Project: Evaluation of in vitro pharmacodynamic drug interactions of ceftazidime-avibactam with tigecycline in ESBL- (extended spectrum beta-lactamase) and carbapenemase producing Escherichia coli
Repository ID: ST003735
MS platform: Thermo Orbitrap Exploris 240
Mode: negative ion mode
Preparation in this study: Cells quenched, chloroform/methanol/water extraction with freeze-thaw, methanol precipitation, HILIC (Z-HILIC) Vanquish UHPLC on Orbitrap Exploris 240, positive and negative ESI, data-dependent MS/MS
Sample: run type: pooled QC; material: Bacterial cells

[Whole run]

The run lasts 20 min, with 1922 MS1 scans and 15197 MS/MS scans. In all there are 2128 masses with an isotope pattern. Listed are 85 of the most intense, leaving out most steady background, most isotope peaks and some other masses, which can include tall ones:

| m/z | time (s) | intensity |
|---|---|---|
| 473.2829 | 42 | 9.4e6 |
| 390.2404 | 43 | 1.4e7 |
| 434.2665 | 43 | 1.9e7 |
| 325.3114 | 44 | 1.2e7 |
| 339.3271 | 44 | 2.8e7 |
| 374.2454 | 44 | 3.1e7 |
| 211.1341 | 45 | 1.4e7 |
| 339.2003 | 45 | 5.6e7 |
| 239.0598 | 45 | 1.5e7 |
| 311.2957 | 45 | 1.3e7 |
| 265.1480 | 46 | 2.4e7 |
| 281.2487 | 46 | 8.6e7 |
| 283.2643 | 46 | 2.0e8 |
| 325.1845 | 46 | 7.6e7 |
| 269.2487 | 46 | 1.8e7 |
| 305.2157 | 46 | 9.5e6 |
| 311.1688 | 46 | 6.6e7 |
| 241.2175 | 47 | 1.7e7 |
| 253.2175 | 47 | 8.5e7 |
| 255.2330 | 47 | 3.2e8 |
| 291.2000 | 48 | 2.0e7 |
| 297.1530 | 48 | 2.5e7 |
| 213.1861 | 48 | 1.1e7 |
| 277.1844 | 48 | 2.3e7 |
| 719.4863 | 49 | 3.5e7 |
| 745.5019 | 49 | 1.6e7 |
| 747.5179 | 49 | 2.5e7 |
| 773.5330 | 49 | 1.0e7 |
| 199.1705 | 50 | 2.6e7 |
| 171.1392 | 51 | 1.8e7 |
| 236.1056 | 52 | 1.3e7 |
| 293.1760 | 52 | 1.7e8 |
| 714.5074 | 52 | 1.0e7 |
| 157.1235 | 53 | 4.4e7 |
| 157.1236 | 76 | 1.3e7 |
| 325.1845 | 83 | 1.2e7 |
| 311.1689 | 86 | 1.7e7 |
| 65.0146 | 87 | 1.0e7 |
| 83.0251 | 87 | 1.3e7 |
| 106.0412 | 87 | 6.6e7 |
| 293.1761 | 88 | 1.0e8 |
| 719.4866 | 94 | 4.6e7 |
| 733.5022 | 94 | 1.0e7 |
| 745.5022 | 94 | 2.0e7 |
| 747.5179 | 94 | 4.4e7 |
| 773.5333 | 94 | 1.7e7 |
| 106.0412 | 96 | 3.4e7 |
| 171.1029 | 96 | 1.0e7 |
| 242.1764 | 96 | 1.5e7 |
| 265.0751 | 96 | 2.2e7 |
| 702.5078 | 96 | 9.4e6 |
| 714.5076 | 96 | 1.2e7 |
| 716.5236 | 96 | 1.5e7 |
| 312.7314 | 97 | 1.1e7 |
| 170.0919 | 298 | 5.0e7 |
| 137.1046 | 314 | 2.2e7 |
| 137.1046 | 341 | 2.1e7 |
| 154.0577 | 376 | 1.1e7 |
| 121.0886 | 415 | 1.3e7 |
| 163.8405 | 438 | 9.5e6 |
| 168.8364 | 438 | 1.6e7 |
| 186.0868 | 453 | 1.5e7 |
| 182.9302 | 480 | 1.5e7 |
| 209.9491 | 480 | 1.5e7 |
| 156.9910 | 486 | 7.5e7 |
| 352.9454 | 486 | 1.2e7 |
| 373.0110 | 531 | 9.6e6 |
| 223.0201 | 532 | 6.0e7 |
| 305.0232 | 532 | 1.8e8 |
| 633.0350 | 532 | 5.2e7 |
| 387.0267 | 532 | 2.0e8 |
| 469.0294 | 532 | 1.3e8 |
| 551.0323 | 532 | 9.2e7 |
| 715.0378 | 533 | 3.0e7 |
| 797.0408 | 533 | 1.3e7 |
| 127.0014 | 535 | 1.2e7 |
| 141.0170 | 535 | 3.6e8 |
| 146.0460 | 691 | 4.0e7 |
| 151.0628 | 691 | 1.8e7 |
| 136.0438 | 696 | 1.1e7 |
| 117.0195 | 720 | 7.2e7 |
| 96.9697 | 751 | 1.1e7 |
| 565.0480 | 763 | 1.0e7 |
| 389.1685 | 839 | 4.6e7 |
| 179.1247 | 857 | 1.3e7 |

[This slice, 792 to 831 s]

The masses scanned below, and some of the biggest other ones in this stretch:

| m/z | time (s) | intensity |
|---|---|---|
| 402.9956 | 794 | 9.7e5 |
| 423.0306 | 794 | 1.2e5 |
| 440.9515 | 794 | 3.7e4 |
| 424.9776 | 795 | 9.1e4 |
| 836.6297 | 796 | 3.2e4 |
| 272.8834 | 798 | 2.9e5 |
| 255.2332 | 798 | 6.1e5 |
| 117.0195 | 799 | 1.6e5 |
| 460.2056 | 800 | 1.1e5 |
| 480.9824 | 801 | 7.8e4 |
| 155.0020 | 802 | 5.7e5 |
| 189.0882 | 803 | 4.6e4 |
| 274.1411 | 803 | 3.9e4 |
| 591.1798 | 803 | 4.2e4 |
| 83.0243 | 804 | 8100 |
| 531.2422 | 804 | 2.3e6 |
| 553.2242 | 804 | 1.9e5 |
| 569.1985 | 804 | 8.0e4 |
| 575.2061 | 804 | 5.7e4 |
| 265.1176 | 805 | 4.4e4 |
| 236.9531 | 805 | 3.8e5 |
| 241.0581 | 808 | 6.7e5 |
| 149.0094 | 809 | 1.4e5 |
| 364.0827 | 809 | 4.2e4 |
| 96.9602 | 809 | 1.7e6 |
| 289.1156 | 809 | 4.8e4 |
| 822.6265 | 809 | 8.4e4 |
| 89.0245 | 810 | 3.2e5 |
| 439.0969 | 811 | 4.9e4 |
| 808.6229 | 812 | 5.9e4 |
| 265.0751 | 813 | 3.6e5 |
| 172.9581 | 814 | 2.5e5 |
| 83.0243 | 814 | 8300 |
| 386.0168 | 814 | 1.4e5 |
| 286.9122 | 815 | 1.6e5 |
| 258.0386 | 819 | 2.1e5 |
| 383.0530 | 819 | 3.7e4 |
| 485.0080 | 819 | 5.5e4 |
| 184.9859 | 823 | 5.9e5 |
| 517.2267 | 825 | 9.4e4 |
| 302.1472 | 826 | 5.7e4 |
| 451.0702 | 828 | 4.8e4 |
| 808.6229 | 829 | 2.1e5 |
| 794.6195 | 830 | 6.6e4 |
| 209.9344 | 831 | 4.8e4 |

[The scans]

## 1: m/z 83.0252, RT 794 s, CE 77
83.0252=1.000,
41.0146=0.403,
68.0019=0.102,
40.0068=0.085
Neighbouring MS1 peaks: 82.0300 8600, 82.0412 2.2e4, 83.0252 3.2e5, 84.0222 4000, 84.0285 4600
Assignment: Ion C3H3N2O-, likely [M-H]- of C3H4N2O; structure open. (p = 0.99).
Peaks:
- 68.0019: C2N2O-•
- 83.0252: C3H3N2O- precursor
Ranked candidates for C3H4N2O [M-H]-:
- 0.43 N-cyanoacetamide, CC(=O)NC#N
- 0.57 something else

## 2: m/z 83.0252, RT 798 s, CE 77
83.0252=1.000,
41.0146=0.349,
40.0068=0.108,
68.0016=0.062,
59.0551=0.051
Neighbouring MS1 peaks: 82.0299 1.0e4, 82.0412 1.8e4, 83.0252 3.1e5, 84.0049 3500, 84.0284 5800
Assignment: Ion C3H3N2O-, likely [M-H]- of C3H4N2O; structure open. (p = 0.99).
Peaks:
- 68.0016: C2N2O-•
- 83.0252: C3H3N2O- precursor
Ranked candidates for C3H4N2O [M-H]-:
- 0.43 N-cyanoacetamide, CC(=O)NC#N
- 0.57 something else

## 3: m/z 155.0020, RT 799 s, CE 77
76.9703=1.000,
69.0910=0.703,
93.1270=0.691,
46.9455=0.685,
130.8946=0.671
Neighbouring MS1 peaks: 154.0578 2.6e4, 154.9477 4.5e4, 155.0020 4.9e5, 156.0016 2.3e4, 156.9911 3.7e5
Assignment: Best ion formula, uncertain: C3H7O5S-.

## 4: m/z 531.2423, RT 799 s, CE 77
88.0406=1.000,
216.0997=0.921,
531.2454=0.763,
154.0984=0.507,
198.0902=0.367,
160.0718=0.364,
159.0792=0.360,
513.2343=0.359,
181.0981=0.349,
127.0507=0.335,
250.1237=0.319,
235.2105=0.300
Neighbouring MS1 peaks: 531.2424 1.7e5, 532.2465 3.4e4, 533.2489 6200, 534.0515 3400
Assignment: Ion C21H35N6O10-, likely [M-H]- of C21H36N6O10; structure open. (p = 0.92).
Peaks:
- 88.0406: C3H6NO2-
- 127.0507: C5H7N2O2-
- 154.0984: C7H12N3O-
- 181.0981: C9H13N2O2-
- 198.0902: C10H14O4-•
- 216.0997: C8H14N3O4-
- 250.1237: C17H16NO-
- 531.2454: C21H35N6O10- precursor
Ranked candidates for C21H36N6O10 [M-H]-:
- 0.18 CC(N)C(=O)NC(CCC(=O)NC(CCCC(N)C(=O)O)C(=O)NC(C)C(=O)NC(C)C(=O)O)C(=O)O
- 0.82 something else

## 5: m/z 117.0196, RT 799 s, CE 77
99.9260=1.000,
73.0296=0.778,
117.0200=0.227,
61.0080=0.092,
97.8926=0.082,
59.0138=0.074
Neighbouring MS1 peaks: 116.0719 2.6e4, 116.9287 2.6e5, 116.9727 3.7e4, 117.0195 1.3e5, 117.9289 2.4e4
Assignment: Composition C4H5O4-; not identified further. The spectrum may be mixed.

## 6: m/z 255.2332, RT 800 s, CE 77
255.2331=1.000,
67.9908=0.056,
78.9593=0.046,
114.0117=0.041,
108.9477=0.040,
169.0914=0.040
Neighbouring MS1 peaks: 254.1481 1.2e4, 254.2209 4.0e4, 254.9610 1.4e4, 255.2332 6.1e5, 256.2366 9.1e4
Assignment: Best ion formula, uncertain: C16H31O2-.

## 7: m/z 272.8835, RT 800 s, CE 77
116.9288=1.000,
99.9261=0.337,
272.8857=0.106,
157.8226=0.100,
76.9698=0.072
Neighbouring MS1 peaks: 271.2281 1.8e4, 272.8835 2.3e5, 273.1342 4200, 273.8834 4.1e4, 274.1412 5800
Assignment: Reads as inorganic or metal-containing ion. This scan alone may not settle the call. (p = 0.78)

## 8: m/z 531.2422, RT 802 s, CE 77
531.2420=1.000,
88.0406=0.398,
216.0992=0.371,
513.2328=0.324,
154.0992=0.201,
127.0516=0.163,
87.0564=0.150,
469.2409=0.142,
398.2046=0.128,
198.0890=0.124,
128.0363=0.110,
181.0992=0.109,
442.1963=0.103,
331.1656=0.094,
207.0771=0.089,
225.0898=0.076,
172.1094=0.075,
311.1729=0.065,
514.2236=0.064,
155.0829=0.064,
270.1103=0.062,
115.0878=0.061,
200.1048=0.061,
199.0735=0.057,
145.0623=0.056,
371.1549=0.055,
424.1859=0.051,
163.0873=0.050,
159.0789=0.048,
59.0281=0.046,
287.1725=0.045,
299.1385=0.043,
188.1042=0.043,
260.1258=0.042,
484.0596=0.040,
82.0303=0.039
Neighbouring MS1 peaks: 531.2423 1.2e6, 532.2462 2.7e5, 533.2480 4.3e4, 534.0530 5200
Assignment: Tentatively CC(N)C(=O)NC(CCC(=O)NC(CCCC(N)C(=O)O)C(=O)NC(C)C(=O)NC(C)C(=O)O)C(=O)O or a related isomer (C21H36N6O10, [M-H]-). (p = 0.51).
Peaks:
- 82.0303: C4H4NO-
- 87.0564: C3H7N2O-
- 88.0406: C3H6NO2-
- 115.0878: C5H11N2O-
- 127.0516: C5H7N2O2-
- 128.0363: C5H6NO3-
- 145.0623: C5H9N2O3-
- 154.0992: C7H12N3O-
- 155.0829: C7H11N2O2-
- 163.0873: C9H11N2O-
- 172.1094: C7H14N3O2-
- 181.0992: C9H13N2O2-
- 188.1042: C7H14N3O3-
- 198.0890: C8H12N3O3-
- 200.1048: C8H14N3O3-
- 207.0771: C10H11N2O3-
- 216.0992: C8H14N3O4-
- 225.0898: C11H9N6-
- 260.1258: C10H18N3O5-
- 270.1103: C11H16N3O5-
- 287.1725: C12H23N4O4-
- 299.1385: C14H21NO6-•
- 311.1729: C14H23N4O4-
- 469.2409: C20H33N6O7-
- 513.2328: C21H33N6O9-
- 531.2420: C21H35N6O10- precursor
Ranked candidates for C21H36N6O10 [M-H]-:
- 0.26 CC(N)C(=O)NC(CCC(=O)NC(CCCC(N)C(=O)O)C(=O)NC(C)C(=O)NC(C)C(=O)O)C(=O)O
- 0.74 something else

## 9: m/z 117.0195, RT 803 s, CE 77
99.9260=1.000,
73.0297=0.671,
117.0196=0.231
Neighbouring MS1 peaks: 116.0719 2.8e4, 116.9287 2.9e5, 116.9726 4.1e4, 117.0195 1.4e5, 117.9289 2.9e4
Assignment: Composition C4H5O4-; not identified further. The spectrum may be mixed.

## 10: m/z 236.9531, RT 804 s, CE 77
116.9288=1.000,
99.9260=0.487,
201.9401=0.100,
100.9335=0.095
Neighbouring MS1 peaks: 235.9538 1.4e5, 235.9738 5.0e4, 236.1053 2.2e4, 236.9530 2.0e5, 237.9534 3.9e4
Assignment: Reads as inorganic or metal-containing ion. This scan alone may not settle the call. (p = 0.78)

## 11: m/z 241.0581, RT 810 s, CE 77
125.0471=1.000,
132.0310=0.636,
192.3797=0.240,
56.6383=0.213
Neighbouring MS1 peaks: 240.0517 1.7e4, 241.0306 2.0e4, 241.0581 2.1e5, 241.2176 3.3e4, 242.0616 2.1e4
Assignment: Ion C8H9N4O5-, likely [M-H]- of C8H10N4O5; structure open. (p = 1.00).
Peaks:
- 125.0471: C4H5N4O-
- 132.0310: C4H6NO4-
Ranked candidates for C8H10N4O5 [M-H]-:
- 0.38 2-[[2-(1,2,4-triazol-1-yl)acetyl]amino]butanedioic acid, O=C(O)CC(NC(=O)Cn1cncn1)C(=O)O
- 0.04 2-[[2-(triazol-1-yl)acetyl]amino]butanedioic acid, O=C(O)CC(NC(=O)Cn1ccnn1)C(=O)O
- 0.58 something else

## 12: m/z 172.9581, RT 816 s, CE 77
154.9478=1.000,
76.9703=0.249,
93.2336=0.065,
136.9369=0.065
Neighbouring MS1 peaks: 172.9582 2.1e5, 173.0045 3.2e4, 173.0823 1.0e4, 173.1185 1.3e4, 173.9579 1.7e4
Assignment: Best ion formula, uncertain: C2H5O5S2-. This scan alone may not settle the call. (p = 0.89).
Peaks:
- 76.9703: CHO2S-
- 136.9369: C2HO3S2-
- 154.9478: C2H3O4S2-

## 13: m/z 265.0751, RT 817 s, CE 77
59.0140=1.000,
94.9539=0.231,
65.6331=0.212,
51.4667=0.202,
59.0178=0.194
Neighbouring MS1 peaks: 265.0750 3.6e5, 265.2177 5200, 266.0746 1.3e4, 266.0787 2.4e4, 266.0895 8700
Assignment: Ion C10H17O6S-, likely [M-H]- of C10H18O6S; structure open. This scan alone may not settle the call. (p = 0.71).
Peaks:
- 59.0140: C2H3O2-

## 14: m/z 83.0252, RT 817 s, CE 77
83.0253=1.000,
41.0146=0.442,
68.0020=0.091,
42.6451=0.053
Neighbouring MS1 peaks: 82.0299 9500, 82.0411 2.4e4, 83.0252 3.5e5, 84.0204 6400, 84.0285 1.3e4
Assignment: Ion C3H3N2O-, likely [M-H]- of C3H4N2O; structure open. (p = 0.98).
Peaks:
- 68.0020: C2N2O-•
- 83.0253: C3H3N2O- precursor
Ranked candidates for C3H4N2O [M-H]-:
- 0.43 N-cyanoacetamide, CC(=O)NC#N
- 0.57 something else

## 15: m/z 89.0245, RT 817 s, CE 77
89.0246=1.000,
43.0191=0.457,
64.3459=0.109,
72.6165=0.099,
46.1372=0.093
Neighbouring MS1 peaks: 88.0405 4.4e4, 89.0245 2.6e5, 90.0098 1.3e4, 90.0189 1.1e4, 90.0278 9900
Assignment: Composition C3H5O3-; not identified further. This scan alone may not settle the call. (p = 0.98).
Peaks:
- 43.0191: C2H3O-
- 89.0246: C3H5O3- precursor

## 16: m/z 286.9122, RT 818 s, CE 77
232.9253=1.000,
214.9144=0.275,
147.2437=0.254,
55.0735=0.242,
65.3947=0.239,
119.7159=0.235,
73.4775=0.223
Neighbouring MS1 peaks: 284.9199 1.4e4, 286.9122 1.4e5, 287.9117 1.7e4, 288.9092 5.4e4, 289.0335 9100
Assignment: Reads as inorganic or metal-containing ion. This scan alone may not settle the call. (p = 0.78)

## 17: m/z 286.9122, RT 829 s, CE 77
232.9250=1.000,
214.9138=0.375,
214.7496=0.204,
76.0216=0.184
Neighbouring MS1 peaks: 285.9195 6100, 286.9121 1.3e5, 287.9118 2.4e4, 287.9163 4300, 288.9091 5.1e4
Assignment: Reads as inorganic or metal-containing ion. (p = 0.65)

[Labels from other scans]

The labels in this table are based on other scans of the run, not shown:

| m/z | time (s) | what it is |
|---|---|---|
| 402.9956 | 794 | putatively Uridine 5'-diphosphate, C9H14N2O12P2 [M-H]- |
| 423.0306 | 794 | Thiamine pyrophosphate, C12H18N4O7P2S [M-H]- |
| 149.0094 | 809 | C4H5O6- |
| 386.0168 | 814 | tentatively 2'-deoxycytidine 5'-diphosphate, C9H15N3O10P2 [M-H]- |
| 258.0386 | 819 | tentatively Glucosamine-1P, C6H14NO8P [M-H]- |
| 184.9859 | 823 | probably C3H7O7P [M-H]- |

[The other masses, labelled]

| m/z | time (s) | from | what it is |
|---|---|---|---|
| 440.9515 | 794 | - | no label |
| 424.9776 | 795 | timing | probably [M+Na-2H]- of the molecule that gives 402.9956 (putatively Uridine 5'-diphosphate) |
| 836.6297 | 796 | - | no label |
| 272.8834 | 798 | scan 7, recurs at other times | probably an inorganic or metal-containing ion (perhaps background, or a peak's tail) |
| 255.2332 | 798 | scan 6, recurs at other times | tentatively C16H31O2- (perhaps background, or a peak's tail) |
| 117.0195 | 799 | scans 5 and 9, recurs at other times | probably C4H5O4- (the spectrum may be mixed) (perhaps background, or a peak's tail) |
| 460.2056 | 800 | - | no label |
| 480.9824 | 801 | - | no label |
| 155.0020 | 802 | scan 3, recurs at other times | tentatively C3H7O5S- (perhaps background, or a peak's tail) |
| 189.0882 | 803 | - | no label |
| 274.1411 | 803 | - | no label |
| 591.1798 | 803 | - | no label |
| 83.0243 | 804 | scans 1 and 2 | probably C3H4N2O [M-H]- |
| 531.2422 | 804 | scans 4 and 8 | tentatively CC(N)C(=O)NC(CCC(=O)NC(CCCC(N)C(=O)O)C(=O)NC(C)C(=O)NC(C)C(=O)O)C(=O)O or an isomer, C21H36N6O10 [M-H]- |
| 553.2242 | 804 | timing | probably [M+Na-2H]- of the molecule that gives 531.2422 (C21H36N6O10) |
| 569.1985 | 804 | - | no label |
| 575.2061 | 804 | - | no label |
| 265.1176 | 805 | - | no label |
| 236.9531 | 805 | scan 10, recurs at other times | probably an inorganic or metal-containing ion (perhaps background, or a peak's tail) |
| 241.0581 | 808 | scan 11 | probably C8H10N4O5 [M-H]- |
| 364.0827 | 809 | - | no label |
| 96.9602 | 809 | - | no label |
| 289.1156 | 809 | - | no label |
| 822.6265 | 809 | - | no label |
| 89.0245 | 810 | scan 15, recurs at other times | probably C3H5O3- (perhaps background, or a peak's tail) |
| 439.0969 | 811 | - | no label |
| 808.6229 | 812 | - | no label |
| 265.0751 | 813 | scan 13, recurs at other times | probably C10H18O6S [M-H]- (perhaps background, or a peak's tail) |
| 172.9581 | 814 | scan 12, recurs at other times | tentatively C2H5O5S2- (perhaps background, or a peak's tail) |
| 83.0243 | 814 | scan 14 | probably C3H4N2O [M-H]- |
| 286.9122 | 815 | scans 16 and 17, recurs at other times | probably an inorganic or metal-containing ion (perhaps background, or a peak's tail) |
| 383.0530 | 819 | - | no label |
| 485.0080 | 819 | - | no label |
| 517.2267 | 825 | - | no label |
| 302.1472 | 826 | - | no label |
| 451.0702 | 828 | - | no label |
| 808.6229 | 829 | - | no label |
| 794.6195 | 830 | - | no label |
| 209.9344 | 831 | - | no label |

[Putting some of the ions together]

- At 794 s, 2 masses probably come from one molecule, putatively Uridine 5'-diphosphate (C9H14N2O12P2): 402.9956 [M-H]- and 424.9776 [M+Na-2H]-.
- At 804 s, 2 masses probably come from one molecule, tentatively CC(N)C(=O)NC(CCC(=O)NC(CCCC(N)C(=O)O)C(=O)NC(C)C(=O)NC(C)C(=O)O)C(=O)O or an isomer (C21H36N6O10): 531.2422 [M-H]- and 553.2242 [M+Na-2H]-.